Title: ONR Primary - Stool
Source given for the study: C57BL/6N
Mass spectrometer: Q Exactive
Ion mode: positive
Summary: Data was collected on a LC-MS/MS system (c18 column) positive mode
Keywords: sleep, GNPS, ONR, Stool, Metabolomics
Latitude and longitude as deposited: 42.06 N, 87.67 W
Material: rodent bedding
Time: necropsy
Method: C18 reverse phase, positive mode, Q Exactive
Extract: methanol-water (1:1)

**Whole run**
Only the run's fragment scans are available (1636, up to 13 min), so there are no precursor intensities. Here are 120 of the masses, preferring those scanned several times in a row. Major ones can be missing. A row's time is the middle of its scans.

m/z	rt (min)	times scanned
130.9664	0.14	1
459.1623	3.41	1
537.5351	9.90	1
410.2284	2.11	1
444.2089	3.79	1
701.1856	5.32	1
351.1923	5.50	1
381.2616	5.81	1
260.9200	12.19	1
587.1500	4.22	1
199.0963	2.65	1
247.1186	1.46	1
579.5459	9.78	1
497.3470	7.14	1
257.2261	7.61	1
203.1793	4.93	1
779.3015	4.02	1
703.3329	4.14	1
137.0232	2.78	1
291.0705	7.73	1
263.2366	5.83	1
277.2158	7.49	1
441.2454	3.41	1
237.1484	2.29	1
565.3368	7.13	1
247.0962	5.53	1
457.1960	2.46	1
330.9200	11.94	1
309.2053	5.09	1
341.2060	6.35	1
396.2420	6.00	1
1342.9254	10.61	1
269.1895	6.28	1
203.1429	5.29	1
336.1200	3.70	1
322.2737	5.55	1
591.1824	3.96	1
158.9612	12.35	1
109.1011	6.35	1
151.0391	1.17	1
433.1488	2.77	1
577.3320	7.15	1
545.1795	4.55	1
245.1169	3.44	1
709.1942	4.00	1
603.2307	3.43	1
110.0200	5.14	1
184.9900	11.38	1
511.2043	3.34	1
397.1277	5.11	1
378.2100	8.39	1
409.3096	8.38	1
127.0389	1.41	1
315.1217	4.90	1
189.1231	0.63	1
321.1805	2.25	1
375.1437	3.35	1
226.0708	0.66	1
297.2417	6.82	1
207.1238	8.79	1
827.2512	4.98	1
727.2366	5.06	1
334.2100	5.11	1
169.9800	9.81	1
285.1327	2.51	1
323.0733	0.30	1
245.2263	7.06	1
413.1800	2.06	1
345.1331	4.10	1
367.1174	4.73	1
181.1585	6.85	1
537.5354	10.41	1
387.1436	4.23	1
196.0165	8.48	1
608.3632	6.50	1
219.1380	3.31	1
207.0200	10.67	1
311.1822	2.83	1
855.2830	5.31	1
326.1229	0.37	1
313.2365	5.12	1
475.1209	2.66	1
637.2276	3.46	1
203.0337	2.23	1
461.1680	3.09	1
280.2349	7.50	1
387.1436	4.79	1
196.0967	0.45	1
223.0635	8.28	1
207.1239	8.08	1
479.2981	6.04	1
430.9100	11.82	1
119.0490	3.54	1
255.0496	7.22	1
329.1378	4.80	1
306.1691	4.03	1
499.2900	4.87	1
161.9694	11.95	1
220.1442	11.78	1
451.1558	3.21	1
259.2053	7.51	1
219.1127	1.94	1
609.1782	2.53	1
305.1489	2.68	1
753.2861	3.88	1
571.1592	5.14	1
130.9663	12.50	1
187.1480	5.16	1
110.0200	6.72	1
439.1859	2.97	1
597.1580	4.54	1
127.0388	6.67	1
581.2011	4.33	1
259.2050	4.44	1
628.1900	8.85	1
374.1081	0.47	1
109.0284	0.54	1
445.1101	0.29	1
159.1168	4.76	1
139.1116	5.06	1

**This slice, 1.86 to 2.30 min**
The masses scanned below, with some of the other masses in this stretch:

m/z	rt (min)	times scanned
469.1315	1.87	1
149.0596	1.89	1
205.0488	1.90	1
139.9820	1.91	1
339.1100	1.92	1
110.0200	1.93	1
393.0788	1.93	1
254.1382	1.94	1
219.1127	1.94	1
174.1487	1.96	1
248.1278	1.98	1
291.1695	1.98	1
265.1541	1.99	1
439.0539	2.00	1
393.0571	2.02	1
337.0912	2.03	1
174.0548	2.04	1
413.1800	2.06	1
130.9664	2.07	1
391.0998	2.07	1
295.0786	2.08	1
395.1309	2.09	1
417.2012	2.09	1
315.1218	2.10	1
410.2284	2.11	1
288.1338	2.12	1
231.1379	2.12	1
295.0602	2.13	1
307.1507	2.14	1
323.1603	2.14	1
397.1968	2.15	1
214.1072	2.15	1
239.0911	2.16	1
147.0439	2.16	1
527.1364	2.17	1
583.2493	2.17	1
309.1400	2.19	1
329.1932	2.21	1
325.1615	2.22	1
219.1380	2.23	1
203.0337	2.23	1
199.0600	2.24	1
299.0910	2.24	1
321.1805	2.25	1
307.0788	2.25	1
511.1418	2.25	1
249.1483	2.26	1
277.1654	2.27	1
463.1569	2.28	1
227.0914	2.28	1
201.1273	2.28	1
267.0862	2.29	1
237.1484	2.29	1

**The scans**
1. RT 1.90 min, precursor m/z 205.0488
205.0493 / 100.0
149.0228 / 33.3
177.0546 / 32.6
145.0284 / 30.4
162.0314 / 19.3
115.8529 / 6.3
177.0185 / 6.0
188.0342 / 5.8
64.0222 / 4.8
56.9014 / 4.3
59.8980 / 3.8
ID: Precursor loses CO to 177.0546, C2H4 to 177.0185, C2H4O2 to 145.0284. Fragment formulas: 177.0546 C10H9O3+, 177.0185 C9H5O4+, 149.0228 C8H5O3+, 145.0284 C9H5O2+. Best ion formula, uncertain: C11H9O4+. (p = 0.78).
Ranked candidates for C11H8O4 [M+H]+:
  prop-2-ynyl 1,3-benzodioxole-5-carboxylate, C#CCOC(=O)c1ccc2c(c1)OCO2, p=11%
  6-ethoxy-3-(oxomethylidene)-2-benzofuran-1-one, CCOc1ccc2c(c1)C(=O)OC2=C=O, p=3%
  4-hydroxy-7-methoxynaphthalene-1,2-dione, COc1ccc2c(c1)C(=O)C(=O)C=C2O, p=3%
  other, p=83%

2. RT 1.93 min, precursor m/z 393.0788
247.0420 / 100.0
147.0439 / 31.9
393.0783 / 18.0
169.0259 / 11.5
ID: C16H18NaO10+; most likely C16H18O10 as [M+Na]+. No structure assigned. (p = 0.98)

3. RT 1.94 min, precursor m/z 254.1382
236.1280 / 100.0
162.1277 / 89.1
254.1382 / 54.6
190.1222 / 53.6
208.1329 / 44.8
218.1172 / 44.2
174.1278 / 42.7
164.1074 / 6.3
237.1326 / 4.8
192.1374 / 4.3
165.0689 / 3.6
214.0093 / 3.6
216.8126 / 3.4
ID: C13H20NO4+; most likely C13H19NO4 as [M+H]+. No structure assigned. (p = 0.98)

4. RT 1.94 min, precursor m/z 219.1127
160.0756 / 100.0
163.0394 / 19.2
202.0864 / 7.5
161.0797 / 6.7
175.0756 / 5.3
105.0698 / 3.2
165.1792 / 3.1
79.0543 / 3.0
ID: Likely N-Acetylserotonin, CC(=O)NCCc1c[nH]c2ccc(O)cc12 or a close isomer (C12H14N2O2, [M+H]+). (p = 0.77).
Ranked candidates for C12H14N2O2 [M+H]+:
  N-Acetylserotonin, CC(=O)NCCc1c[nH]c2ccc(O)cc12, p=35%
  other, p=65%

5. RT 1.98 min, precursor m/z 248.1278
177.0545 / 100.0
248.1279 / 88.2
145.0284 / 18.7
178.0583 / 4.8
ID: The ion is C14H18NO3+. (p = 1.00)

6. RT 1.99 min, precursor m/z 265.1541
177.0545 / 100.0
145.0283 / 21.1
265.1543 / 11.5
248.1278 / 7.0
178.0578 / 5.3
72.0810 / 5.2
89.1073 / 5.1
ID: The precursor loses H3N (ammonia) to 248.1278. Diagnostic: 177.0545 feruloyl acylium. Level 2: Feruloylputrescine | C14H20N2O3 | [M+H]+ | COc1cc(C=CC(=O)NCCCCN)ccc1O

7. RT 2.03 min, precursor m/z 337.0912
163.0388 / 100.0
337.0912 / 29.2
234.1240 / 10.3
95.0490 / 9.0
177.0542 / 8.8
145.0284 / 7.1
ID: Assigned product ions: 177.0542 C10H9O3+, 163.0388 C9H7O3+, 145.0284 C9H5O2+, 95.0490 C6H7O+. C16H17O8+; most likely C16H16O8 as [M+H]+. No structure assigned. (p = 0.79). Class: Cinnamic acids and derivatives.
Ranked candidates for C16H16O8 [M+H]+:
  Dactylifric acid, O=C(C=Cc1ccc(O)c(O)c1)OC1C=C(C(=O)O)CC(O)C1O, p=14%
  3-Caffeoylquinic acid lactone, O=C(C=Cc1ccc(O)c(O)c1)OC1CC2(O)CC(OC2=O)C1O, p=9%
  4-o-caffeoylshikimic acid, O=C(C=Cc1ccc(O)c(O)c1)OC1C(O)C=C(C(=O)O)CC1O, p=7%
  O=C(C=Cc1ccc(O)c(O)c1)OC12CC(O)C(O)C(C1)OC2=O, p=5%
  other, p=65%

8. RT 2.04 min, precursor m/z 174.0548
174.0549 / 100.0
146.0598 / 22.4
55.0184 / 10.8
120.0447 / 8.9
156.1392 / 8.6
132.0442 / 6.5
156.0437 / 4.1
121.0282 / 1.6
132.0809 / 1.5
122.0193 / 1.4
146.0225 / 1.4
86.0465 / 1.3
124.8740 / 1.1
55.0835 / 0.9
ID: Peaks explained: 146.0598 C9H8NO+, 120.0447 C7H6NO+, 55.0184 C3H3O+. The ion is C10H8NO2+. (p = 0.99)

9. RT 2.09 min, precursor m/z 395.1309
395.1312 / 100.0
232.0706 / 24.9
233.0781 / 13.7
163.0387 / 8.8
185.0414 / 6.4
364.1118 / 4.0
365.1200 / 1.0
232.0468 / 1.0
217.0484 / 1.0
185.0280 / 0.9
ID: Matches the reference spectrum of Syringin. Formula C17H24O9, ion [M+Na]+, structure COc1cc(C=CCO)cc(OC)c1OC1OC(CO)C(O)C(O)C1O. Isomers are not excluded.

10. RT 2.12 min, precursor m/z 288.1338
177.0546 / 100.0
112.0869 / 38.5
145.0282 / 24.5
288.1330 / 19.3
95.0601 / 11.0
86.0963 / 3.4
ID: Assigned ions: 177.0546 C10H9O3+, 145.0282 C9H5O2+, 112.0869 C5H10N3+, 95.0601 C5H7N2+. The ion is C15H18N3O3+. (p = 0.99)

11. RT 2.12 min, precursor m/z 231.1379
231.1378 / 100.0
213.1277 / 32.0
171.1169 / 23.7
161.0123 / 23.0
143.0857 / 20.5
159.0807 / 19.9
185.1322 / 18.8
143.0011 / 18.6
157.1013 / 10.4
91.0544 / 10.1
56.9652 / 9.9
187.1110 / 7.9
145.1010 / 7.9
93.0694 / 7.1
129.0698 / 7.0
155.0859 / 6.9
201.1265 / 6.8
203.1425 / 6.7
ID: The ion is C15H19O2+. (p = 0.99)

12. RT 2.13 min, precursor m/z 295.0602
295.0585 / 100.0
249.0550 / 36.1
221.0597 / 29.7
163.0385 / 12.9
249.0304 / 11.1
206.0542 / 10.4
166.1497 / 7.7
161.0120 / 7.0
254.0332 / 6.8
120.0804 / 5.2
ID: Precursor loses CH2O2 to 249.0550, C2H2O3 to 221.0597. Fragments with one fitting formula: 120.0804 C8H10N+.

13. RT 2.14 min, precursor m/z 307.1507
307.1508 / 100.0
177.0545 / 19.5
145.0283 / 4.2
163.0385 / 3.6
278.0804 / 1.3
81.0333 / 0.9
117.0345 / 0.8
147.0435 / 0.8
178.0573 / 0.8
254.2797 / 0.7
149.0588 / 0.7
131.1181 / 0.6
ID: No annotation.

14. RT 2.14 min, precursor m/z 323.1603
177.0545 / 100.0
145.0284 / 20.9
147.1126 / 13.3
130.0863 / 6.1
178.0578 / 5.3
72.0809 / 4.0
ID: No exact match. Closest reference: Feruloylputrescine, COc1cc(C=CC(=O)NCCCCN)ccc1O ([M+H]+ 265.1547), shifted by +58.0055 (+C2H2O2). Likely C16H22N2O5, observed as [M+H]+. The scaffold is a hypothesis.

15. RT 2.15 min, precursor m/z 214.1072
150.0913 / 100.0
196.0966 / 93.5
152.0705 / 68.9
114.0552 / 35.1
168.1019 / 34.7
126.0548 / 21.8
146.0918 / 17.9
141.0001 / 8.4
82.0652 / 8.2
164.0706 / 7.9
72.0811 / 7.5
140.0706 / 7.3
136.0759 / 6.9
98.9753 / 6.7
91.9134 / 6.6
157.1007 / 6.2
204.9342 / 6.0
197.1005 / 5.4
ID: C10H16NO4+; most likely C10H15NO4 as [M+H]+. No structure assigned. (p = 0.92)

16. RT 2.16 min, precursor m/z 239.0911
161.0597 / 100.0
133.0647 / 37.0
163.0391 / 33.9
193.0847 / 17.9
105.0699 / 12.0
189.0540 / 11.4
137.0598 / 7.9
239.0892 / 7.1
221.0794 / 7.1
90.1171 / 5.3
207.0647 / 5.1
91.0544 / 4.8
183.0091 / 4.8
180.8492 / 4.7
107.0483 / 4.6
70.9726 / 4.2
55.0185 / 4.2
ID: Assigned ions: 189.0540 C11H9O3+, 163.0391 C9H7O3+, 161.0597 C10H9O2+, 137.0598 C8H9O2+, 133.0647 C9H9O+, 105.0699 C8H9+. C12H15O5+; most likely C12H14O5 as [M+H]+. No structure assigned. (p = 0.94)

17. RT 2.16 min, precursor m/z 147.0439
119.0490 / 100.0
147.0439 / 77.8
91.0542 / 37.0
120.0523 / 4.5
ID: The ion is C9H7O2+. (p = 1.00)

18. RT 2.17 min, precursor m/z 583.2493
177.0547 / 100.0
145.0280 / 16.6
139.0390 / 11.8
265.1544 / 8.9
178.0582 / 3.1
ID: Fragments with one fitting formula: 139.0390 C7H7O3+. Formula candidates: C27H39N2O12+, score 0.44.

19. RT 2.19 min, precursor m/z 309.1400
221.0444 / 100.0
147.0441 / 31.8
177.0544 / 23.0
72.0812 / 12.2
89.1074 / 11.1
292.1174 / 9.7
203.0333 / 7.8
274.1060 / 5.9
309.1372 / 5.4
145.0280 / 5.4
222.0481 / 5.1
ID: Fragments with one fitting formula: 89.1074 C4H13N2+, 72.0812 C4H10N+.

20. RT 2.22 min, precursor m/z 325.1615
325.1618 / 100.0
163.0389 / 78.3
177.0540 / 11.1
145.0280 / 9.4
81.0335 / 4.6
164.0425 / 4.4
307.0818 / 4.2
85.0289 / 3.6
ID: Best ion formula, uncertain: C15H26NaO6+. This spectrum alone may not be enough to confirm it. (p = 0.58)

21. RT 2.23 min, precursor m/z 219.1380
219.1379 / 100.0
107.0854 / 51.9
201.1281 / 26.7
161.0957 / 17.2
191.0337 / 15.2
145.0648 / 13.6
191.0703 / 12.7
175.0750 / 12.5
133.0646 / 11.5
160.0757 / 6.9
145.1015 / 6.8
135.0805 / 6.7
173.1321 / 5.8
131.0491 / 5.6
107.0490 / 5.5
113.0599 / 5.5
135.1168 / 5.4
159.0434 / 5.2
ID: The ion is C14H19O2+. (p = 0.98)

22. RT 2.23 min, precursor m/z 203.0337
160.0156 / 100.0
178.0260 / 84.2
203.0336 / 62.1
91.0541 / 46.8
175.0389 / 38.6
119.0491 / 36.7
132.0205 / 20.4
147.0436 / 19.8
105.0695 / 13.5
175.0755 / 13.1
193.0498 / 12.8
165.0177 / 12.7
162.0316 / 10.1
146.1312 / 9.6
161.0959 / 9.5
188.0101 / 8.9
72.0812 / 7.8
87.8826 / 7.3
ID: The ion is C11H7O4+. (p = 1.00)

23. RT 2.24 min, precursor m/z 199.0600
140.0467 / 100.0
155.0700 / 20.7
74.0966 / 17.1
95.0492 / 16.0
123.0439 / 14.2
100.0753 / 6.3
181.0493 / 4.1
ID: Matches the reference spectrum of Syringic acid. Formula C9H10O5, ion [M+H]+, structure COc1cc(C(=O)O)cc(OC)c1O. Isomers are not excluded.

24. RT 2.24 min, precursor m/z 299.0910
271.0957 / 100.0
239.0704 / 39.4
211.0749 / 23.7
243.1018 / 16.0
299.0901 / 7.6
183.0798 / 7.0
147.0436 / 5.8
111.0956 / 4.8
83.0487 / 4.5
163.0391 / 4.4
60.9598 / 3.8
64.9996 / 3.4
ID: The ion is C17H15O5+. (p = 1.00)

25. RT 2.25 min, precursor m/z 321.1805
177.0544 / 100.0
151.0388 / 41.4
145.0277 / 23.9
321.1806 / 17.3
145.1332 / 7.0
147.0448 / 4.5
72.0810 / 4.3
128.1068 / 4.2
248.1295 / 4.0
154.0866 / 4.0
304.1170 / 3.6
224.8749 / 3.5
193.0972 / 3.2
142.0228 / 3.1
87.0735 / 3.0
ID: C17H25N2O4+; most likely C17H24N2O4 as [M+H]+. No structure assigned. (p = 0.98).
Ranked candidates for C17H24N2O4 [M+H]+:
  CCC(=O)NCCCCNC(=O)C=Cc1ccc(O)c(OC)c1 (in silico), p=16%
  COc1cc(C=CC(=O)NCCCCCNC(C)=O)ccc1O (in silico), p=5%
  other, p=79%

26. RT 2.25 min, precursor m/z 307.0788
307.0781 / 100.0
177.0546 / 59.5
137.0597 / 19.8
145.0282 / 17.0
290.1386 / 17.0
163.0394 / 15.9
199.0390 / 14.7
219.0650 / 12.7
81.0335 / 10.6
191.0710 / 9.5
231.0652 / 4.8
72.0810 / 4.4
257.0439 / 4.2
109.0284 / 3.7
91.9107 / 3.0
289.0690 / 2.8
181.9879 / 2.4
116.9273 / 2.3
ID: Best ion formula, uncertain: C13H16NaO7+. Another ion of the same compound would help confirm this. (p = 0.68)

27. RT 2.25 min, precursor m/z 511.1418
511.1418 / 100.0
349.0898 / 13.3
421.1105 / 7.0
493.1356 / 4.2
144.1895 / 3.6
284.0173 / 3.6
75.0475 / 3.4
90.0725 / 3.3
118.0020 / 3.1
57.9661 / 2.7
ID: Precursor loses C6H10O5 to 349.0898. Best ion formula, uncertain: C21H28NaO13+. (p = 0.88)

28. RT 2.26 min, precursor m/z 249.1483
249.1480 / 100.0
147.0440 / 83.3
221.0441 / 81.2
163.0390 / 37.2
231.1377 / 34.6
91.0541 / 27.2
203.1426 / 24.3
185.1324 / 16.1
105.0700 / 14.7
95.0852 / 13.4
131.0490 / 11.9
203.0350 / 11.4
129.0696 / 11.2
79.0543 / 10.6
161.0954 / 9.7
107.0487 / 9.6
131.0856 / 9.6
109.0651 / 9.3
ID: Precursor loses H2O to 231.1377, CH2O2 to 203.1426, CH2O2 + H2O to 185.1324. C15H21O3+; most likely C15H20O3 as [M+H]+. No structure assigned. (p = 0.85).
Ranked candidates for C15H20O3 [M+H]+:
  CC1=C2C(=CC(C)(C)C2O)C(=O)C(C)(O)C12CC2, p=19%
  telekin, C=C1C(=O)OC2CC3(C)CCCC(=C)C3(O)CC12, p=12%
  Atractylenolide III, C=C1CCCC2(C)CC3(O)OC(=O)C(C)=C3CC12, p=7%
  Ivalin, C=C1C(=O)OC2CC3(C)CC(O)CC(=C)C3CC12, p=6%
  1beta-Hydroxyalantolactone, C=C1C(=O)OC2CC3(C)C(=CC12)C(C)CCC3O, p=5%
  other, p=51%

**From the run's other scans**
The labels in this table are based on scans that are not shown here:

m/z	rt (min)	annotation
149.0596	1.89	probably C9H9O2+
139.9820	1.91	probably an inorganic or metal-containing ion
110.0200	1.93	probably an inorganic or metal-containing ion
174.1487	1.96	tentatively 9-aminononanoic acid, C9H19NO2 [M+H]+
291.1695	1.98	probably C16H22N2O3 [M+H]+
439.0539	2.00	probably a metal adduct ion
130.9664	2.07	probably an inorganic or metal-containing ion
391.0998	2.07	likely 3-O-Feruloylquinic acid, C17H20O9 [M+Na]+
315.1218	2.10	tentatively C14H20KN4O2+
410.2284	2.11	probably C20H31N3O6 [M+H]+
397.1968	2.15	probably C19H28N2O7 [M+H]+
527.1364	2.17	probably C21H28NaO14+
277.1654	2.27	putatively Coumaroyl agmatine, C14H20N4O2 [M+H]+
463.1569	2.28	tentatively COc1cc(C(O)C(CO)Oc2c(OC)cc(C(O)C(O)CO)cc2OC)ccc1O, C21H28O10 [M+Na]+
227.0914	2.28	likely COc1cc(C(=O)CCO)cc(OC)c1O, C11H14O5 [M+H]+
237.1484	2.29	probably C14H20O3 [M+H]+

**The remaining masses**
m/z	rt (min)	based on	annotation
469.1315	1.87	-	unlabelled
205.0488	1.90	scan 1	tentatively C11H9O4+
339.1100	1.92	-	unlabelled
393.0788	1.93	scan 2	probably C16H18O10 [M+Na]+
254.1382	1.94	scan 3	probably C13H19NO4 [M+H]+
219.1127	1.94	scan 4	likely N-Acetylserotonin or an isomer, C12H14N2O2 [M+H]+
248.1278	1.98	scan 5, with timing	probably [M+H-NH3]+ of the molecule that gives 265.1541 (putatively Feruloylputrescine)
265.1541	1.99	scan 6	putatively Feruloylputrescine, C14H20N2O3 [M+H]+
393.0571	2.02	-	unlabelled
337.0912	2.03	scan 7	probably C16H16O8 [M+H]+
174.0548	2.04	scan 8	C10H8NO2+
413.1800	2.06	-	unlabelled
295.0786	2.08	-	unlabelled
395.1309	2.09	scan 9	putatively Syringin or an isomer, C17H24O9 [M+Na]+
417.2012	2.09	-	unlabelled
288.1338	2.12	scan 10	C15H18N3O3+
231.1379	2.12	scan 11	C15H19O2+
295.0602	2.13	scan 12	unlabelled
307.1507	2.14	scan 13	unlabelled
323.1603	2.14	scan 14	probably C16H22N2O5 [M+H]+
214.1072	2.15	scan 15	probably C10H15NO4 [M+H]+
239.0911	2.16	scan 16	probably C12H14O5 [M+H]+
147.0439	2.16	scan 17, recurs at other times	C9H7O2+ (perhaps background, or a peak's tail)
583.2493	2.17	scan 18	unlabelled
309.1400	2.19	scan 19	unlabelled
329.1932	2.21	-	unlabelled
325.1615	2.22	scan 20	tentatively C15H26NaO6+
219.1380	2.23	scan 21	C14H19O2+
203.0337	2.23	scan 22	C11H7O4+
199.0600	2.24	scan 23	putatively Syringic acid, C9H10O5 [M+H]+
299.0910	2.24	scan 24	C17H15O5+
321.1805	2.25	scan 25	probably C17H24N2O4 [M+H]+
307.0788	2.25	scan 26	tentatively C13H16NaO7+
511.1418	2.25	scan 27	tentatively C21H28NaO13+
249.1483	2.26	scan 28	probably C15H20O3 [M+H]+
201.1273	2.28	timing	probably [M+H-2H2O]+ of the molecule that gives 237.1484 (C14H20O3)
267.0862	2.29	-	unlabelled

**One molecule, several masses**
- At 1.99 min, 2 masses probably come from one molecule, putatively Feruloylputrescine (C14H20N2O3): 265.1541 [M+H]+ and 248.1278 [M+H-NH3]+.
- At 2.29 min, 2 masses probably come from one molecule, C14H20O3: 237.1484 [M+H]+ and 201.1273 [M+H-2H2O]+.